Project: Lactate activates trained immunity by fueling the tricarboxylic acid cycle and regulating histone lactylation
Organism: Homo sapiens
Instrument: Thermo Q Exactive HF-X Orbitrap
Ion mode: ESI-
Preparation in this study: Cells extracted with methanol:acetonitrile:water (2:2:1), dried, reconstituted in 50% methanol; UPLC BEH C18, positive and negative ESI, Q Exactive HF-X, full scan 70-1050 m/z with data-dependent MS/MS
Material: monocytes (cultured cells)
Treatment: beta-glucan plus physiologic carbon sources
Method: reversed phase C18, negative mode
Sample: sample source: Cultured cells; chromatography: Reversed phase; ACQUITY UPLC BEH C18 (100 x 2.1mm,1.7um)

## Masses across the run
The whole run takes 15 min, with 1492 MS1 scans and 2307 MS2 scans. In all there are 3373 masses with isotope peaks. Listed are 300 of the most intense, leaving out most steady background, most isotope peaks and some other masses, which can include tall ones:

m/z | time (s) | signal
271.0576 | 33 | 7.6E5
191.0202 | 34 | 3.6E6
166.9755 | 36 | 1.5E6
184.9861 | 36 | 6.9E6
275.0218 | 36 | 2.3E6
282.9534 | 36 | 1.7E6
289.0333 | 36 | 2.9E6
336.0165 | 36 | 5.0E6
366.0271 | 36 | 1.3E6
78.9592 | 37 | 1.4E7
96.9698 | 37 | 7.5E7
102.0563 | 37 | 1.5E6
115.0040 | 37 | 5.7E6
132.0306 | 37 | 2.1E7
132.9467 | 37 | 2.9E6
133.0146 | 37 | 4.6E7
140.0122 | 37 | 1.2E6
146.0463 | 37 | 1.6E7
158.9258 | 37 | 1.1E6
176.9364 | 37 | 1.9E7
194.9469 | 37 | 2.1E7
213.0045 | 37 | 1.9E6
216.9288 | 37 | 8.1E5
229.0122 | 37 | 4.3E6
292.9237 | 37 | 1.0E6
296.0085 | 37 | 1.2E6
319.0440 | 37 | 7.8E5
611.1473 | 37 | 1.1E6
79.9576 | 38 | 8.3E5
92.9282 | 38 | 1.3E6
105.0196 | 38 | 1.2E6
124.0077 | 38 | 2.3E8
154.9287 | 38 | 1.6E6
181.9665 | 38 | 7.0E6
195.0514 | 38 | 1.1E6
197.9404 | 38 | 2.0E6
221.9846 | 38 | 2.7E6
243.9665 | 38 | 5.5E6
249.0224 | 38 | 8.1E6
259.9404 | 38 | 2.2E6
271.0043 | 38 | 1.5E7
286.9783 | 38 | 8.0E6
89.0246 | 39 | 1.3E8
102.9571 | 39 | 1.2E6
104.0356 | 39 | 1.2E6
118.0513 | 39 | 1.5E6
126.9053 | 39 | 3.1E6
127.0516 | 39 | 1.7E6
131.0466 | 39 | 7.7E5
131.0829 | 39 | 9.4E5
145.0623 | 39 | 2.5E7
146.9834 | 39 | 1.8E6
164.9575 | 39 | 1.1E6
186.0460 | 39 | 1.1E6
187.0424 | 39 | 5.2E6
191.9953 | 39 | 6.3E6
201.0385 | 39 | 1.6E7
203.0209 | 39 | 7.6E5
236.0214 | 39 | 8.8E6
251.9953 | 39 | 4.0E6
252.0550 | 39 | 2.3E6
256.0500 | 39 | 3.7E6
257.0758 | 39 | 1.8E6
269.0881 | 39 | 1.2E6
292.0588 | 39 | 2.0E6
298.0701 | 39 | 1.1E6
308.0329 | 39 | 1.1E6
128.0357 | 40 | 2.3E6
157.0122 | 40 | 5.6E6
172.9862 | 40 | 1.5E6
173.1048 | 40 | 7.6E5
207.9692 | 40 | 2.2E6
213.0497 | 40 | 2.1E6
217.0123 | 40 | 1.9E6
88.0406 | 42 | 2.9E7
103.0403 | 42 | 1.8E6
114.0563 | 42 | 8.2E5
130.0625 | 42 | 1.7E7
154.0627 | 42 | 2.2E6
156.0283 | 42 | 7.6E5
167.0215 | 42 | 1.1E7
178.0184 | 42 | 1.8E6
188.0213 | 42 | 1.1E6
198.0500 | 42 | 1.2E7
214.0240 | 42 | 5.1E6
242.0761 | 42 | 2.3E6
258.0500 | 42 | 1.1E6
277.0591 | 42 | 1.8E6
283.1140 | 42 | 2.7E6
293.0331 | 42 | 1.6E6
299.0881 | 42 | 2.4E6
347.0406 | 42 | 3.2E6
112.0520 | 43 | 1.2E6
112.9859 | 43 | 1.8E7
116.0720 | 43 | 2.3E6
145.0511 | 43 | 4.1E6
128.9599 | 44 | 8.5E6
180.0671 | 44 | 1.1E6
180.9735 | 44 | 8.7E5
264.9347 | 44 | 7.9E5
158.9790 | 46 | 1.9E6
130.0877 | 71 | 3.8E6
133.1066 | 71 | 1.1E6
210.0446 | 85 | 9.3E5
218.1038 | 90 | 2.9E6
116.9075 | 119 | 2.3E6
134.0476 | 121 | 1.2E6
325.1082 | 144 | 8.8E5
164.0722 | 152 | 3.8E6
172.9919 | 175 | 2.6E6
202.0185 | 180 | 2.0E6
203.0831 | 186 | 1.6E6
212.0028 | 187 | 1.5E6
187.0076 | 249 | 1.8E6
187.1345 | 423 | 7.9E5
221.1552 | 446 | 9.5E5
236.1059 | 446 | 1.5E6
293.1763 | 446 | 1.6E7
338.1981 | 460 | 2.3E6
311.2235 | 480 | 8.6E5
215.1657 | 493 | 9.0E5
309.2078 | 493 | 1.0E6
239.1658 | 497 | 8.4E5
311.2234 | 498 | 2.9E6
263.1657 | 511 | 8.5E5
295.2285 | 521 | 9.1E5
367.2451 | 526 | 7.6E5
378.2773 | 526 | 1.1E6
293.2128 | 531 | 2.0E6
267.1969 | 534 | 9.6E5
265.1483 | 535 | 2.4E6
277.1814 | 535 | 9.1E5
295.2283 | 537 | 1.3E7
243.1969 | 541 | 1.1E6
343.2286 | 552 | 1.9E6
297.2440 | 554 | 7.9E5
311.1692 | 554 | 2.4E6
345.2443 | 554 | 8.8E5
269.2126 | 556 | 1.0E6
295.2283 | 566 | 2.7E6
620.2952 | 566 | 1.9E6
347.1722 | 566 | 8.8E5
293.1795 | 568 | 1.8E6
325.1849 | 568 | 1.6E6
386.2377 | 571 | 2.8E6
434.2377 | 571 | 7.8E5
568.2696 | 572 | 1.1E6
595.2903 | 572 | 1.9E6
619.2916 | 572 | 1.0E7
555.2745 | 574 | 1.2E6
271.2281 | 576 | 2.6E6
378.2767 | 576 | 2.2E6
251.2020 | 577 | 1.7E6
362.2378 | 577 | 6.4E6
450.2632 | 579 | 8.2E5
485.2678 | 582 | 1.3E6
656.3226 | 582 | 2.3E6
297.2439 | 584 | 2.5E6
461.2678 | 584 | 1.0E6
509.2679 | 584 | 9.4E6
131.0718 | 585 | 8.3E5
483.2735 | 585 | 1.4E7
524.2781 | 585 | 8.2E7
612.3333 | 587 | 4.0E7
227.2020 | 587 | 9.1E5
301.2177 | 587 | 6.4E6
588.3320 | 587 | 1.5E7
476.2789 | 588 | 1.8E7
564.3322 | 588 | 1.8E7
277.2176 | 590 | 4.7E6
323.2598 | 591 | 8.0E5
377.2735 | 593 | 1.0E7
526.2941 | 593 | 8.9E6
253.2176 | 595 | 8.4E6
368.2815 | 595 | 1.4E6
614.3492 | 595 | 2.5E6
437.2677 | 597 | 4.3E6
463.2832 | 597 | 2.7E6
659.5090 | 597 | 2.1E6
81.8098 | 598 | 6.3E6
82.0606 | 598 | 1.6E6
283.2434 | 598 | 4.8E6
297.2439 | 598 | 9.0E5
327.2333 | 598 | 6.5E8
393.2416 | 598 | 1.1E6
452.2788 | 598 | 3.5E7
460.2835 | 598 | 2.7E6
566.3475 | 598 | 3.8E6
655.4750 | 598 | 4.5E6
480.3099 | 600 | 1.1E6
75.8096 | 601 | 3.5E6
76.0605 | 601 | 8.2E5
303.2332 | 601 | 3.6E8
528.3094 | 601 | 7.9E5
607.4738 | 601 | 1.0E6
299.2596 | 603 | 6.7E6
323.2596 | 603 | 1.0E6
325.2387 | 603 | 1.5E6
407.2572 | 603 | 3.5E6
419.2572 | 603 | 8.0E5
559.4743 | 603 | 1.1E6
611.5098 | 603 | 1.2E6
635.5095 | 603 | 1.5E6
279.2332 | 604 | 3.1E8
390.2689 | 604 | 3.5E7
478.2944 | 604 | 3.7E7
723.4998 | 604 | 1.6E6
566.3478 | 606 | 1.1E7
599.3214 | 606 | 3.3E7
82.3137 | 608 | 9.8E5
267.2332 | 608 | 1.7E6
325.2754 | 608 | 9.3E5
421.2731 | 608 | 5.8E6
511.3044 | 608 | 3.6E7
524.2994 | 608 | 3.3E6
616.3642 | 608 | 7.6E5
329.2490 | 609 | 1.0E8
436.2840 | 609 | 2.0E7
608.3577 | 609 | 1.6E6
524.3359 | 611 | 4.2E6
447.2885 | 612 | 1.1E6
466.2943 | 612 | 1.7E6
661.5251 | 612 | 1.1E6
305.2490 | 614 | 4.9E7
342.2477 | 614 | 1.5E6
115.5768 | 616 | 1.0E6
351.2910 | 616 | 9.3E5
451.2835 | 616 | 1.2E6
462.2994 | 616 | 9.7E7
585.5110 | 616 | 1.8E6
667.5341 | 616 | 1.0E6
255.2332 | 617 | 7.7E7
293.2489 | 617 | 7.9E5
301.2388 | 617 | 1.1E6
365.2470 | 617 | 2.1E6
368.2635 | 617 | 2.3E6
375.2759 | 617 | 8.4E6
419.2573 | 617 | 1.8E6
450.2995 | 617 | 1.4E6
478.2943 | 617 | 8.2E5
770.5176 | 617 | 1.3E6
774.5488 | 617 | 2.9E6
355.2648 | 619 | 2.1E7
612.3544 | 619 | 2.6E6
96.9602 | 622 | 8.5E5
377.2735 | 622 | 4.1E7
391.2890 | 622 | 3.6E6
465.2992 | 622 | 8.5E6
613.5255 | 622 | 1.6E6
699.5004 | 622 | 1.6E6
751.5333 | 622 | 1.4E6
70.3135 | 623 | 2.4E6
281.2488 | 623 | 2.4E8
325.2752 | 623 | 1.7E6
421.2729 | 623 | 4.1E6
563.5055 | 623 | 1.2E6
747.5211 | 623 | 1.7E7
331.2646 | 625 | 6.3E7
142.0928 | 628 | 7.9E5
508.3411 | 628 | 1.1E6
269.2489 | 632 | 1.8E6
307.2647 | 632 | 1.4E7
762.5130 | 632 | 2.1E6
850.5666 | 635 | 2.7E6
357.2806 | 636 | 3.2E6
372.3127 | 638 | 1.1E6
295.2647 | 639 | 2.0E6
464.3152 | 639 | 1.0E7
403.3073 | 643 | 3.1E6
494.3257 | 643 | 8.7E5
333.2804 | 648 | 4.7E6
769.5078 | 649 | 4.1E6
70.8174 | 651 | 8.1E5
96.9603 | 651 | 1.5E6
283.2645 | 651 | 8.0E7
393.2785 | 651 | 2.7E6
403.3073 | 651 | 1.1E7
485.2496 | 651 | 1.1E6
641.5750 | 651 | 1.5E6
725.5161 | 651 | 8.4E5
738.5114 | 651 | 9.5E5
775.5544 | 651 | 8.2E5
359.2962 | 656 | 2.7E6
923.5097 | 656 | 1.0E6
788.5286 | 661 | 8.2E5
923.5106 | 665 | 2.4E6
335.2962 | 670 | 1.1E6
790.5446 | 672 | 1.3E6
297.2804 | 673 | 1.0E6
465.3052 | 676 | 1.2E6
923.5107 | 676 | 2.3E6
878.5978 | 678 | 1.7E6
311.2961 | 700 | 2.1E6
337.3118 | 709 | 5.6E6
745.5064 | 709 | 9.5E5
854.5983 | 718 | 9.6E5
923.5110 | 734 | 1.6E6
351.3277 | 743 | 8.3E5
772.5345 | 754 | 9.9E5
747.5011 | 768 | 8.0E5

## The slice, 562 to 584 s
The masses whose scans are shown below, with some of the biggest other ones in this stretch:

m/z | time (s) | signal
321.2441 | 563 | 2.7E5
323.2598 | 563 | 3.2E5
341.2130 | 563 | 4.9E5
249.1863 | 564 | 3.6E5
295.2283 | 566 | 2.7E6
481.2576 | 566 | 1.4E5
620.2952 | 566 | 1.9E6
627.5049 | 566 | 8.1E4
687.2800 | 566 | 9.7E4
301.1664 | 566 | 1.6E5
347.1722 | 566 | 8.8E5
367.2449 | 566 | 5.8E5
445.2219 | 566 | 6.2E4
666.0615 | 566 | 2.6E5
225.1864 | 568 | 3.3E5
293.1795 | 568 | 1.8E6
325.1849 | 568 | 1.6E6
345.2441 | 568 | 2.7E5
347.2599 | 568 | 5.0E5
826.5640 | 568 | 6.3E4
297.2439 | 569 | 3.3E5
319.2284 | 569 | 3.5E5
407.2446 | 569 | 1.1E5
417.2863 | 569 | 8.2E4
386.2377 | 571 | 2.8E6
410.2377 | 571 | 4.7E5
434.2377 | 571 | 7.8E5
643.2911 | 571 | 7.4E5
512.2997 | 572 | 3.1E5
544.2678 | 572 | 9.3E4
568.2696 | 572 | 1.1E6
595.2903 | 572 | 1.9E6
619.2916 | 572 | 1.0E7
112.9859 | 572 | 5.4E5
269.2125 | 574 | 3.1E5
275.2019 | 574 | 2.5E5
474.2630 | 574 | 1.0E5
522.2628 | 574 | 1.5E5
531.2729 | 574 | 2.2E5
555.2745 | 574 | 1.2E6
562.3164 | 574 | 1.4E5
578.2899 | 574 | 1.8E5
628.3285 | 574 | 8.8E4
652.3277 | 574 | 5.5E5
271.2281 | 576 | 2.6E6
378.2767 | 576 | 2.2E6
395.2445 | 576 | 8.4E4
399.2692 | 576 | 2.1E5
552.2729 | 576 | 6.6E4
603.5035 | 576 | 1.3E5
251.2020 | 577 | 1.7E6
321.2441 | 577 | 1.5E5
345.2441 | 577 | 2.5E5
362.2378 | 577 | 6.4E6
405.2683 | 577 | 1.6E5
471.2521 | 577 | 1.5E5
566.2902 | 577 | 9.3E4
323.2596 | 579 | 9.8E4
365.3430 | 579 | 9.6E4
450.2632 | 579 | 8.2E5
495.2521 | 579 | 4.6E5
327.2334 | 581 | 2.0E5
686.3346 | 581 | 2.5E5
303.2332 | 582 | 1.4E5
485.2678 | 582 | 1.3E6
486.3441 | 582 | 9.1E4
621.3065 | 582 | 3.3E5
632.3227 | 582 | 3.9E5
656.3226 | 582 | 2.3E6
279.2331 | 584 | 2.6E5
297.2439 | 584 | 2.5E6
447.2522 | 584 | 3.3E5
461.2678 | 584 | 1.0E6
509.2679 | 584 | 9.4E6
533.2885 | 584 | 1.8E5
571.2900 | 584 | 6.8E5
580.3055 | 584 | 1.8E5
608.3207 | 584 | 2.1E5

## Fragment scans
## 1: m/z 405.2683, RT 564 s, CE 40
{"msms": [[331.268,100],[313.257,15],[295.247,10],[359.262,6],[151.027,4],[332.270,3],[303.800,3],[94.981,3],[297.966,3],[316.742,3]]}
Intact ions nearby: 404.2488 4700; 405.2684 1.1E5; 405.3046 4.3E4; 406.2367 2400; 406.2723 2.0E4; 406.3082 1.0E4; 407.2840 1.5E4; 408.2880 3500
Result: Candidate ion formulas, none certain: C21H41O5S- 0.55. Under C21H41O5S-: assigned product ions: 359.262 C20H39O3S-, 331.268 C19H39O2S-, 313.257 C19H37OS-, 295.247 C19H35S-. Mass differences fit C2H2O3 to 331.268.

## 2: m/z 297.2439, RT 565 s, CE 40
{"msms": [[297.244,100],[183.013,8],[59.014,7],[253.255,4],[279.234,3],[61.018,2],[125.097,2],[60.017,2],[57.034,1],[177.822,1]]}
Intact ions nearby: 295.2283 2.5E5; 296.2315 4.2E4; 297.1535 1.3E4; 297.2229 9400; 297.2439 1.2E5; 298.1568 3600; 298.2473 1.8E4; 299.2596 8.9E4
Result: Tentative composition C18H33O3-.
Annotated peaks: 57.034: C3H5O- | 59.014: C2H3O2- | 125.097: C8H13O- | 253.255: C17H33O- (loss of CO2) | 279.234: C18H31O2- (loss of H2O) | 297.244: precursor

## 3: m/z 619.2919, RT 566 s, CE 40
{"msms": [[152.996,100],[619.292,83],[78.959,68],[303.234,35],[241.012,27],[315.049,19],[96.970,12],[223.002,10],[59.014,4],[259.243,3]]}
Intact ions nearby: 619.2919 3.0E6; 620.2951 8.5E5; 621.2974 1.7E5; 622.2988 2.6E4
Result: LPI 20:4, C29H49O12P, [M-H]-; lysophosphatidylinositol by its class-specific fragments.
Annotated peaks: 59.014: C2H3O2- | 78.959: O3P- | 96.970: H2O4P- | 152.996: C3H6O5P- | 223.002: C6H8O7P- | 241.012: C6H10O8P- | 303.234: C20H31O2- | 619.292: precursor

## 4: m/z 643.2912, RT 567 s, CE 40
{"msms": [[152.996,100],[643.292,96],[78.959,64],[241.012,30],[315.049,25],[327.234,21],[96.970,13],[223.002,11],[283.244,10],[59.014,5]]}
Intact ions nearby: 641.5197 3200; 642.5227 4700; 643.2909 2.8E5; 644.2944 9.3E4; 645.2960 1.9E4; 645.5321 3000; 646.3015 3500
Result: [M-H]- of LPI 22:6, C31H49O12P (rule-based lipid annotation).
Annotated peaks: 59.014: C2H3O2- | 78.959: O3P- | 96.970: H2O4P- | 152.996: C3H6O5P- | 223.002: C6H8O7P- | 241.012: C6H10O8P- | 283.244: C21H31- | 643.292: precursor

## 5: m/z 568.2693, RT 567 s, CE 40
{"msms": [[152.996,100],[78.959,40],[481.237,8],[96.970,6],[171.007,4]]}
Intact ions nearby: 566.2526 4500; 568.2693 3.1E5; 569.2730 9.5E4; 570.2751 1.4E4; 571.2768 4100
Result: A weak lead: LPS 22:6, C28H44NO9P, [M-H]-.
Annotated peaks: 78.959: O3P- | 96.970: H2O4P- | 152.996: C3H6O5P- | 481.237: C25H38O7P- (loss of C3H5NO2)

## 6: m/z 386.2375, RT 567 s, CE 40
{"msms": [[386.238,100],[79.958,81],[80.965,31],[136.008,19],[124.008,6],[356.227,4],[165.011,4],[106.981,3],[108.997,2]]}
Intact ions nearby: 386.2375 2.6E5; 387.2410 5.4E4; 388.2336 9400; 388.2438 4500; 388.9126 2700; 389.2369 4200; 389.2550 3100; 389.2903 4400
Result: A weak lead: FA 18:2 amide of taurine, C20H37NO4S, [M-H]-.
Annotated peaks: 80.965: HO3S- | 124.008: C2H6NO3S- | 136.008: C3H6NO3S- | 356.227: C19H34NO3S- (loss of CH2O) | 386.238: precursor

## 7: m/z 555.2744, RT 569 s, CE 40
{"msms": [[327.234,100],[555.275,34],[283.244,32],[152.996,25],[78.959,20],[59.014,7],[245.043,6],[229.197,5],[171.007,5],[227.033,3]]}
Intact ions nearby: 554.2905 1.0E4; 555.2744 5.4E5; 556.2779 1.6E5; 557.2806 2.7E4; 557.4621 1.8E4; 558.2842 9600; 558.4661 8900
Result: LPG 22:6, C28H45O9P, [M-H]-; lysophosphatidylglycerol by its class-specific fragments. Double-bond position and branching are not determined.
Annotated peaks: 59.014: C2H3O2- | 78.959: O3P- | 152.996: C3H6O5P- | 171.007: C3H8O6P- | 229.197: C17H25- | 245.043: C6H14O8P- | 283.244: C21H31- | 555.275: precursor

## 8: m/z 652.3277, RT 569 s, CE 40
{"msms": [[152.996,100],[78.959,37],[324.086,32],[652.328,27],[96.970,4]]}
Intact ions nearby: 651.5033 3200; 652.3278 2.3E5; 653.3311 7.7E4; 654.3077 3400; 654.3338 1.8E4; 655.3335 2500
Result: C33H51NO10P-; most likely C33H52NO10P as [M-H]-. No structure assigned.
Candidates for C33H52NO10P [M-H]-, with the chance of each: CCC=CCC=CCC=CCC=CCC=CCC=CCCC(=O)OCC(O)COP(=O)(O)OCC(NC(=O)CCCC)C(=O)O, p=0.26 | CCC=CCC=CCC=CCC=CCC=CCC=CCCC(=O)NC(COP(=O)(O)OCC(O)COC(=O)CCCC)C(=O)O, p=0.04 | none of these, p=0.70
Annotated peaks: 78.959: O3P- | 96.970: H2O4P- | 152.996: C3H6O5P- | 652.328: precursor

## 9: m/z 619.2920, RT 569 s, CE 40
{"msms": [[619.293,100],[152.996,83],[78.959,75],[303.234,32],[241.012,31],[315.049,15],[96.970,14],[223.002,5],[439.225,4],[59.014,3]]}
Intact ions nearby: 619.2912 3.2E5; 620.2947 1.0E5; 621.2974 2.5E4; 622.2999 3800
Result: LPI 20:4, C29H49O12P, [M-H]-; lysophosphatidylinositol by its class-specific fragments.
Annotated peaks: 78.959: O3P- | 96.970: H2O4P- | 152.996: C3H6O5P- | 223.002: C6H8O7P- | 241.012: C6H10O8P- | 303.234: C20H31O2- | 439.225: C23H36O6P- | 619.293: precursor

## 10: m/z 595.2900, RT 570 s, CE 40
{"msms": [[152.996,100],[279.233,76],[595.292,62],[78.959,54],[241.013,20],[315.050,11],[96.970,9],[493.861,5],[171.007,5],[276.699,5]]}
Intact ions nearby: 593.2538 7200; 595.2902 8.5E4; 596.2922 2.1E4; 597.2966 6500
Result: lysophosphatidylinositol; LPI 18:2; C27H49O12P; [M-H]-.
Annotated peaks: 78.959: O3P- | 96.970: H2O4P- | 152.996: C3H6O5P- | 171.007: C3H8O6P- | 241.013: C6H10O8P- | 279.233: C18H31O2- | 595.292: precursor

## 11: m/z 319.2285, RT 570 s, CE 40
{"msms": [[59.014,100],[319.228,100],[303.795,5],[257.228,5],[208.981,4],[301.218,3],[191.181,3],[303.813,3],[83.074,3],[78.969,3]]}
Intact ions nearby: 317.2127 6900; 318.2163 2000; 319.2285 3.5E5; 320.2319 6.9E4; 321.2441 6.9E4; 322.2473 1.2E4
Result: C20H31O3-; most likely C20H32O3 as [M-H]-. No structure assigned.
Annotated peaks: 59.014: C2H3O2- | 257.228: C19H29- (loss of CH2O3) | 319.228: precursor

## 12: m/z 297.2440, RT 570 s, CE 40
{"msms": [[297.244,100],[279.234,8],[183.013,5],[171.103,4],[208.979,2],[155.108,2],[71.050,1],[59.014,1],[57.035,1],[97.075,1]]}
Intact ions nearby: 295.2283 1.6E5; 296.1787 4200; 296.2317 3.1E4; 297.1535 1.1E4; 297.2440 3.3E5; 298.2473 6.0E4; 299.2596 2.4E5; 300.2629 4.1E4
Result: Composition C18H33O3-; not identified further. Likely class: Fatty Acyls.
Annotated peaks: 57.035: C3H5O- | 59.014: C2H3O2- | 71.050: C4H7O- | 155.108: C9H15O2- | 171.103: C9H15O3- | 279.234: C18H31O2- (loss of H2O) | 297.244: precursor

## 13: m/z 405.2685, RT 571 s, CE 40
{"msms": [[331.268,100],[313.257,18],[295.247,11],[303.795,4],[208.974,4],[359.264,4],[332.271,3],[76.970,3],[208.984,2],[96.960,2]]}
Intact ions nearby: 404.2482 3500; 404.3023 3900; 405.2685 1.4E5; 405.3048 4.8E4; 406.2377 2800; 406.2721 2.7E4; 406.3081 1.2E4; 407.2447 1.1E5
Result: Candidate ion formulas, none certain: C21H41O5S- 0.53. Under C21H41O5S-: fragment formulas: 331.268 C19H39O2S-, 313.257 C19H37OS-, 295.247 C19H35S-. Mass differences fit C2H2O3 to 331.268.

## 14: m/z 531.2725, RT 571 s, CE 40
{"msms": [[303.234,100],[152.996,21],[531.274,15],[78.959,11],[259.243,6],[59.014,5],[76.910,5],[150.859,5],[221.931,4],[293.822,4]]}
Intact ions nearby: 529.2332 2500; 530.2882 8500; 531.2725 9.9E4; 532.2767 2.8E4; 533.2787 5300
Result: A weak lead: LPG 20:4, C26H45O9P, [M-H]-.
Annotated peaks: 59.014: C2H3O2- | 78.959: O3P- | 152.996: C3H6O5P- | 259.243: C19H31- | 303.234: C20H31O2- | 531.274: precursor

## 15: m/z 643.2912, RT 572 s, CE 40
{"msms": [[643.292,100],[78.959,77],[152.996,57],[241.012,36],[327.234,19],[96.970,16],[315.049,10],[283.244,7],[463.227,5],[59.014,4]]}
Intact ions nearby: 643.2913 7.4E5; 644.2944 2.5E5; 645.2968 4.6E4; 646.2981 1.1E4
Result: LPI 22:6, C31H49O12P, [M-H]-; lysophosphatidylinositol by its class-specific fragments. Double-bond position and branching are not determined.
Annotated peaks: 59.014: C2H3O2- | 78.959: O3P- | 96.970: H2O4P- | 152.996: C3H6O5P- | 241.012: C6H10O8P- | 283.244: C21H31- | 463.227: C25H36O6P- | 643.292: precursor

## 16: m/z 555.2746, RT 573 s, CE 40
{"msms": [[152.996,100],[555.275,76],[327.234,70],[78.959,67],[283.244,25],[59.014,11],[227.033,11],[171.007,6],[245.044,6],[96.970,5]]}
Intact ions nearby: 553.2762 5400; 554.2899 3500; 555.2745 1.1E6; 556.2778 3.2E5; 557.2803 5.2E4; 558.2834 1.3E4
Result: Fragments are those of a lysophosphatidylglycerol. Mass fits LPG 22:6, C28H45O9P, as [M-H]-. The chain is known only by its carbons and double bonds.
Annotated peaks: 59.014: C2H3O2- | 78.959: O3P- | 96.970: H2O4P- | 152.996: C3H6O5P- | 171.007: C3H8O6P- | 227.033: C6H12O7P- | 245.044: C6H14O8P- | 283.244: C21H31- | 555.275: precursor

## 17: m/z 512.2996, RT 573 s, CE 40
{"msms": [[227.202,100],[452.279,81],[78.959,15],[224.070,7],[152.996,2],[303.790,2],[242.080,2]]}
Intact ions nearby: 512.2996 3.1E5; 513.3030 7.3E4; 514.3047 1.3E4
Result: LPC 14:0, C22H46NO7P, [M+HCOO]-; lysophosphatidylcholine by its class-specific fragments.
Annotated peaks: 78.959: O3P- | 224.070: C7H15NO5P- | 227.202: C14H27O2- | 452.279: C21H43NO7P- (loss of C2H4O2)

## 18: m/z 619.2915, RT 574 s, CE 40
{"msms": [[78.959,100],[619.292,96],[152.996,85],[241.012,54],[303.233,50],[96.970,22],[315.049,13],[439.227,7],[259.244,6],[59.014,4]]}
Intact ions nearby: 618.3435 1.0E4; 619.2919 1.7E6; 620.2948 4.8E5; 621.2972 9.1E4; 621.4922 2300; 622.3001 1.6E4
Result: Lipid: LPI 20:4 (C29H49O12P, [M-H]-). The chain is known only by its carbons and double bonds.
Annotated peaks: 59.014: C2H3O2- | 78.959: O3P- | 96.970: H2O4P- | 152.996: C3H6O5P- | 241.012: C6H10O8P- | 259.244: C19H31- | 303.233: C20H31O2- | 439.227: C23H36O6P- | 619.292: precursor

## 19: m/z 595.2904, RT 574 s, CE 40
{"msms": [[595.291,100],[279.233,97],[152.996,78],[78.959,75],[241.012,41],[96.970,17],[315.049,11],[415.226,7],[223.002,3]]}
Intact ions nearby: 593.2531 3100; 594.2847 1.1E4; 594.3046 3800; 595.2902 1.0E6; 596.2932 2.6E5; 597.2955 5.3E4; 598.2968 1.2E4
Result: lysophosphatidylinositol; LPI 18:2; C27H49O12P; [M-H]-.
Annotated peaks: 78.959: O3P- | 96.970: H2O4P- | 152.996: C3H6O5P- | 241.012: C6H10O8P- | 279.233: C18H31O2- | 415.226: C21H36O6P- | 595.291: precursor

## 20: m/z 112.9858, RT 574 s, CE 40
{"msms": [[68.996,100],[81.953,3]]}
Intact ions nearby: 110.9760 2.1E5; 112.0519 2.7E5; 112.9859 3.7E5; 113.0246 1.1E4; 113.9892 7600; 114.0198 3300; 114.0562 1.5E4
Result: Tentatively Trifluoroacetic acid, O=C(O)C(F)(F)F (C2HF3O2, [M-H]-).
Candidates for C2HF3O2 [M-H]-, with the chance of each: Trifluoroacetic acid, O=C(O)C(F)(F)F, p=0.56 | 2,2-difluoro-2-hydroxyacetyl fluoride, O=C(F)C(O)(F)F, p=0.08 | difluoromethyl carbonofluoridate, O=C(F)OC(F)F, p=0.04 | none of these, p=0.32
Annotated peaks: 68.996: CF3- (loss of CO2)

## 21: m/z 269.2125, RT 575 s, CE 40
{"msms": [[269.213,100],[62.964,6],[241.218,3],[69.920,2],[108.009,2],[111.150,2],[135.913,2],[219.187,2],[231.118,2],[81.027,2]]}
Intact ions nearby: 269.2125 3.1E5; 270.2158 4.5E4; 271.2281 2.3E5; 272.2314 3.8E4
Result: Tentative composition C16H29O3-. A better scan would help confirm this.

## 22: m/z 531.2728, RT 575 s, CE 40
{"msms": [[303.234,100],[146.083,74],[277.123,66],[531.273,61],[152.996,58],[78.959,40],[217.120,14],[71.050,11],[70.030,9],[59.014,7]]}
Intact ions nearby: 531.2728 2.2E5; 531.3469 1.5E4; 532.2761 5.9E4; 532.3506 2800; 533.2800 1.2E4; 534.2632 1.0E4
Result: Lipid: LPG 20:4 (C26H45O9P, [M-H]-).
Annotated peaks: 59.014: C2H3O2- | 71.050: C4H7O- | 78.959: O3P- | 152.996: C3H6O5P- | 303.234: C20H31O2- | 531.273: precursor

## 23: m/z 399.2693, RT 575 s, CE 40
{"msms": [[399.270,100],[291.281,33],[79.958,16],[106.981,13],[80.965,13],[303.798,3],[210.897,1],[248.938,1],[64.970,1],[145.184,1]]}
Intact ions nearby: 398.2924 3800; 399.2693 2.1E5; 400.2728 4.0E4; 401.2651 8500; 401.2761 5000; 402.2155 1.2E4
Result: Candidate ion formulas, none certain: C21H39N2O3S- 0.39.

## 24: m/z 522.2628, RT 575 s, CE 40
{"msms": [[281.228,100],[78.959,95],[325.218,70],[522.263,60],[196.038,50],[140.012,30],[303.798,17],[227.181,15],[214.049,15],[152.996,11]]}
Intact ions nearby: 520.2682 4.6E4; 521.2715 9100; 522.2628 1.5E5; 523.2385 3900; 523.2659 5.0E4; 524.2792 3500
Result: Tentative composition C27H41NO7P-. Likely class: Glycerophospholipids.
Annotated peaks: 78.959: O3P- | 140.012: C2H7NO4P- | 152.996: C3H6O5P- | 196.038: C5H11NO5P- | 214.049: C5H13NO6P- | 227.181: C17H23- | 522.263: precursor

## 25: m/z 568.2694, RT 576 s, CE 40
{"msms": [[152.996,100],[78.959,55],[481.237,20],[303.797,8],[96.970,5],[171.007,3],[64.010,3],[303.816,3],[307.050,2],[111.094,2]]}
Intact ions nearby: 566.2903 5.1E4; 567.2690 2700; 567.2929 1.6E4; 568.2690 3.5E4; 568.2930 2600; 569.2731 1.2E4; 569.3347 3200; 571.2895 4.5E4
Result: Composition C28H43NO9P-; not identified further.
Annotated peaks: 78.959: O3P- | 96.970: H2O4P- | 152.996: C3H6O5P- | 481.237: C25H38O7P- (loss of C3H5NO2)

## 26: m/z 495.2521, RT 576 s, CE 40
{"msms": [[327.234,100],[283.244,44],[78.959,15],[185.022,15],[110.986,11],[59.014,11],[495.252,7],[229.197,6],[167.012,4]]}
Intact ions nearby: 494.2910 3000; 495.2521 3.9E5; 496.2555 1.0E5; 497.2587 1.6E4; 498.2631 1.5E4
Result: Composition C26H40O7P-; not identified further. This ion alone may not settle the call.
Annotated peaks: 59.014: C2H3O2- | 78.959: O3P- | 110.986: CH4O4P- | 185.022: C4H10O6P- | 229.197: C17H25- | 283.244: C21H31- | 495.252: precursor

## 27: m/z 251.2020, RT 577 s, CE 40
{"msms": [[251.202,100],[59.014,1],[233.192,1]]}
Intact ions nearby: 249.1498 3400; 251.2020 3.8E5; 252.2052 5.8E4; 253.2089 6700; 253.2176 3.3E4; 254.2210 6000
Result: A weak lead: FA 16:2, C16H28O2, [M-H]-.
Annotated peaks: 59.014: C2H3O2- | 233.192: C16H25O- (loss of H2O) | 251.202: precursor

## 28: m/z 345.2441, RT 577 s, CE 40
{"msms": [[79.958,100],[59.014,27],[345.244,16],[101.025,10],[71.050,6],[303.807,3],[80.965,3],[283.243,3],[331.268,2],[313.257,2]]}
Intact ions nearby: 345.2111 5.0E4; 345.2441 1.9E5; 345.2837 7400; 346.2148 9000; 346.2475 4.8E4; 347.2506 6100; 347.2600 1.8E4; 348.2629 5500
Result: Composition C22H33O3-; not identified further. A better scan would help confirm this. Some main peaks are unassigned, so the spectrum may be mixed.

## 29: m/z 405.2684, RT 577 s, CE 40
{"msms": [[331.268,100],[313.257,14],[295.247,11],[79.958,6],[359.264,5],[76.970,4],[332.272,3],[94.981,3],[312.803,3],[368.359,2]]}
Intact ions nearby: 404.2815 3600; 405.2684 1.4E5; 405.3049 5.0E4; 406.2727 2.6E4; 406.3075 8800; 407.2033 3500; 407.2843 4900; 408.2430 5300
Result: Tentative composition C24H37O5-. This ion alone may not settle the call. Some main peaks are unassigned, so the spectrum may be mixed.

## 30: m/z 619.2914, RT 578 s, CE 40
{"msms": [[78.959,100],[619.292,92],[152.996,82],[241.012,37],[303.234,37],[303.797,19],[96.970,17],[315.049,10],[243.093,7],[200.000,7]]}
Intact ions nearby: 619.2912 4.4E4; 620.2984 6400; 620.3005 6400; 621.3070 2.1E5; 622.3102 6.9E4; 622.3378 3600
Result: Level 3: LPI 20:4 | C29H49O12P | [M-H]-. The chain is known only by its carbons and double bonds.
Annotated peaks: 78.959: O3P- | 96.970: H2O4P- | 152.996: C3H6O5P- | 241.012: C6H10O8P- | 303.234: C20H31O2- | 619.292: precursor

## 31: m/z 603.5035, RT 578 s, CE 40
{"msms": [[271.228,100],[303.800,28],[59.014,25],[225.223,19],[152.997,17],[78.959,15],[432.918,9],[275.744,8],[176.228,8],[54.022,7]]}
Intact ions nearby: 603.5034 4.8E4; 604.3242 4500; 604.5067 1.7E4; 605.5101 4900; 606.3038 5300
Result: Candidate ion formulas, none certain: C38H67O5- 0.15.

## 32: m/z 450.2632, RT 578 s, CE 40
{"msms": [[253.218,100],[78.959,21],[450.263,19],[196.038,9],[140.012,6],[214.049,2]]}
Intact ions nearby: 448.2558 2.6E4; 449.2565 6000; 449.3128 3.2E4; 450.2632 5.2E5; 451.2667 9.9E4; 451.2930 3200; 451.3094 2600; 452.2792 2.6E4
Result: LPE 16:1, C21H42NO7P, [M-H]-; lysophosphatidylethanolamine by its class-specific fragments.
Annotated peaks: 78.959: O3P- | 140.012: C2H7NO4P- | 196.038: C5H11NO5P- | 253.218: C16H29O2- | 450.263: precursor

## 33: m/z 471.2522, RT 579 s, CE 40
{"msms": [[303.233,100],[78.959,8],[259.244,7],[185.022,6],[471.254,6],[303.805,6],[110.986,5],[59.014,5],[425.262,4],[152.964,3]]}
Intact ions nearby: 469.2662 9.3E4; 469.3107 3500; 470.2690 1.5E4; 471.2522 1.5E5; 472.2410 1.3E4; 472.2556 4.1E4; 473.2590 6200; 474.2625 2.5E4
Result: Tentative composition C24H40O7P-. This ion alone may not settle the call.
Annotated peaks: 59.014: C2H3O2- | 78.959: O3P- | 110.986: CH4O4P- | 185.022: C4H10O6P- | 259.244: C19H31- | 303.233: C20H31O2- | 471.254: precursor

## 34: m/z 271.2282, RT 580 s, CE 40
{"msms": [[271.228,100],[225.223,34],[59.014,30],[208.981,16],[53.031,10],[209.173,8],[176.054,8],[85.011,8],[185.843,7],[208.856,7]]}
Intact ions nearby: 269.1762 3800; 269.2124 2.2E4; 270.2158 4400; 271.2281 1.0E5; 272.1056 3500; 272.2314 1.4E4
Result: Tentative composition C16H31O3-.

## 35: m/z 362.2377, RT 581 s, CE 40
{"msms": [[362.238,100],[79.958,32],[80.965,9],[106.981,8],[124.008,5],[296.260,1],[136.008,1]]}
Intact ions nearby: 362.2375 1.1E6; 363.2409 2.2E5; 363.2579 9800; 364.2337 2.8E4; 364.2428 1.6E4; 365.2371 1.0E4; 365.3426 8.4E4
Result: [M-H]- of C18H37NO4S; probably Tau-C16:0, CCCCCCCCCCCCCCCC(=O)NCCS(=O)(=O)O or a near isomer. Likely class: Fatty Acyls.
Annotated peaks: 80.965: HO3S- | 106.981: C2H3O3S- | 124.008: C2H6NO3S- | 362.238: precursor

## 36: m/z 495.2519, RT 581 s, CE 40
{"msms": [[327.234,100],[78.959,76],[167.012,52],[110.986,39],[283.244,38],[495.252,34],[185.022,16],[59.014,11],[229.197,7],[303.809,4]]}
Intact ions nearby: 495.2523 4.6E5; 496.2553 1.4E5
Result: Candidate ion formulas, none certain: C26H40O7P- 0.55. The first would be C26H41O7P as [M-H]-. Under C26H40O7P-: fragments: 283.244 C21H31-, 229.197 C17H25-, 185.022 C4H10O6P-, 167.012 C4H8O5P-, 110.986 CH4O4P-, 78.959 O3P-, 59.014 C2H3O2-.

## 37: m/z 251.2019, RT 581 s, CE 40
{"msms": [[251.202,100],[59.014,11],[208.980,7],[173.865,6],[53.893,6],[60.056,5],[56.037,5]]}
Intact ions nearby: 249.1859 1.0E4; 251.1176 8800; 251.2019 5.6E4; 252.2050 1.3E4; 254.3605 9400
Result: Composition C16H27O2-; not identified further. A better scan would help confirm this.

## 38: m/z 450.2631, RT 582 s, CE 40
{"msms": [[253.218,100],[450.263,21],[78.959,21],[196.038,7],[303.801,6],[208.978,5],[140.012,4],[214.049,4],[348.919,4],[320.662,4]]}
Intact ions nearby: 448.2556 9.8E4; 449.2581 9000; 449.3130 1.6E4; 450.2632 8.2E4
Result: Lipid: LPE 16:1 (C21H42NO7P, [M-H]-).
Annotated peaks: 78.959: O3P- | 196.038: C5H11NO5P- | 253.218: C16H29O2- | 450.263: precursor

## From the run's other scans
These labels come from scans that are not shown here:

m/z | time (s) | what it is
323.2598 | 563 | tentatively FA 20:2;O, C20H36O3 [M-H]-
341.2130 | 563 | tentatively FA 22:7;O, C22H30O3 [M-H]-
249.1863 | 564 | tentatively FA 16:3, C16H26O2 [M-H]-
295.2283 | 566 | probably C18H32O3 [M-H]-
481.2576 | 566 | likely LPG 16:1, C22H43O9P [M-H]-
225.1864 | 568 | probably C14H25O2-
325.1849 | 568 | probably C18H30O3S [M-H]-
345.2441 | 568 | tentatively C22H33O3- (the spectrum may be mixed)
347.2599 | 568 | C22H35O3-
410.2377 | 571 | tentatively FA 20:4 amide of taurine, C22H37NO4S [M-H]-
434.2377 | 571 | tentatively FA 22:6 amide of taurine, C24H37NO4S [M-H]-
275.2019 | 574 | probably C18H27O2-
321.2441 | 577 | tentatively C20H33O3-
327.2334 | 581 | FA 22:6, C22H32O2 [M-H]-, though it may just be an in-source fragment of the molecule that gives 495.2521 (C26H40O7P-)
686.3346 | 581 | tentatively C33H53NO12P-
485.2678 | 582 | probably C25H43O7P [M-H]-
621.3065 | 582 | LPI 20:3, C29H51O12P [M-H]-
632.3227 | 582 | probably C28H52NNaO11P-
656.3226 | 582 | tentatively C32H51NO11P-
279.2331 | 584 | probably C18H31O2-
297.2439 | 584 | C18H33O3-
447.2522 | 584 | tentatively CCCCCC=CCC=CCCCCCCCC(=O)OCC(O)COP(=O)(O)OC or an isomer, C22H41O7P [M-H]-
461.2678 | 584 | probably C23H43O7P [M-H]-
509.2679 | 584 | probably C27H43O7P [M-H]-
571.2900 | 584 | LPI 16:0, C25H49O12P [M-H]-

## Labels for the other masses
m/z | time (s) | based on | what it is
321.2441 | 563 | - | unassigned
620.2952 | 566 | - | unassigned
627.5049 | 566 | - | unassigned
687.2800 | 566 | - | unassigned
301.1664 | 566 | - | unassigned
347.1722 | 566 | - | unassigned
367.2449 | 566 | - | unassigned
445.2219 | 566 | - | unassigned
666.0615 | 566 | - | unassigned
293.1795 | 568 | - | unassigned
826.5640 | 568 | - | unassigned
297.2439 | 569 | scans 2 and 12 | tentatively C18H33O3-
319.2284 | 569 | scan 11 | probably C20H32O3 [M-H]-
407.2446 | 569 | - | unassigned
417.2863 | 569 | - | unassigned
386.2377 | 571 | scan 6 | tentatively FA 18:2 amide of taurine, C20H37NO4S [M-H]-
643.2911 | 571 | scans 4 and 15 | LPI 22:6, C31H49O12P [M-H]-
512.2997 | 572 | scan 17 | LPC 14:0, C22H46NO7P [M+HCOO]-
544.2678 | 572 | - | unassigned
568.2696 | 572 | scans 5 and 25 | tentatively LPS 22:6, C28H44NO9P [M-H]-
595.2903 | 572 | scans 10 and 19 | LPI 18:2, C27H49O12P [M-H]-
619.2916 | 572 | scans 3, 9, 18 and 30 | LPI 20:4, C29H49O12P [M-H]-
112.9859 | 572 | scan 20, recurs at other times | tentatively Trifluoroacetic acid, C2HF3O2 [M-H]-, usually a lab contaminant (perhaps background, or a peak's tail)
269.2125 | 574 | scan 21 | tentatively C16H29O3-
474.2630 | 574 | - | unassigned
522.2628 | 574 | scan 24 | tentatively C27H41NO7P-
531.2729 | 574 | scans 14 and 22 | LPG 20:4, C26H45O9P [M-H]-
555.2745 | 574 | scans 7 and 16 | LPG 22:6, C28H45O9P [M-H]-
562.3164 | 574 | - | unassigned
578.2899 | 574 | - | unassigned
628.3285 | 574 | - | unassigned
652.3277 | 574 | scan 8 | probably C33H52NO10P [M-H]-
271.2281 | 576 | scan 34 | tentatively C16H31O3-
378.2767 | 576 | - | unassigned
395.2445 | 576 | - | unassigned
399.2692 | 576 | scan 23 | unassigned
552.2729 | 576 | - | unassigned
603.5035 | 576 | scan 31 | unassigned
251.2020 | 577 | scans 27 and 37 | tentatively FA 16:2, C16H28O2 [M-H]-
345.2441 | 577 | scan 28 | probably C22H33O3- (the spectrum may be mixed)
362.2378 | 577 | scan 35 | likely Tau-C16:0 or an isomer, C18H37NO4S [M-H]-
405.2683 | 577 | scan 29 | tentatively C24H37O5- (the spectrum may be mixed)
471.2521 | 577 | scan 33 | tentatively C24H40O7P-
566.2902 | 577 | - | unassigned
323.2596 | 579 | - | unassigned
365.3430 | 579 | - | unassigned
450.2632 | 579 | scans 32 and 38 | LPE 16:1, C21H42NO7P [M-H]-
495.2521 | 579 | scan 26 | probably C26H40O7P-
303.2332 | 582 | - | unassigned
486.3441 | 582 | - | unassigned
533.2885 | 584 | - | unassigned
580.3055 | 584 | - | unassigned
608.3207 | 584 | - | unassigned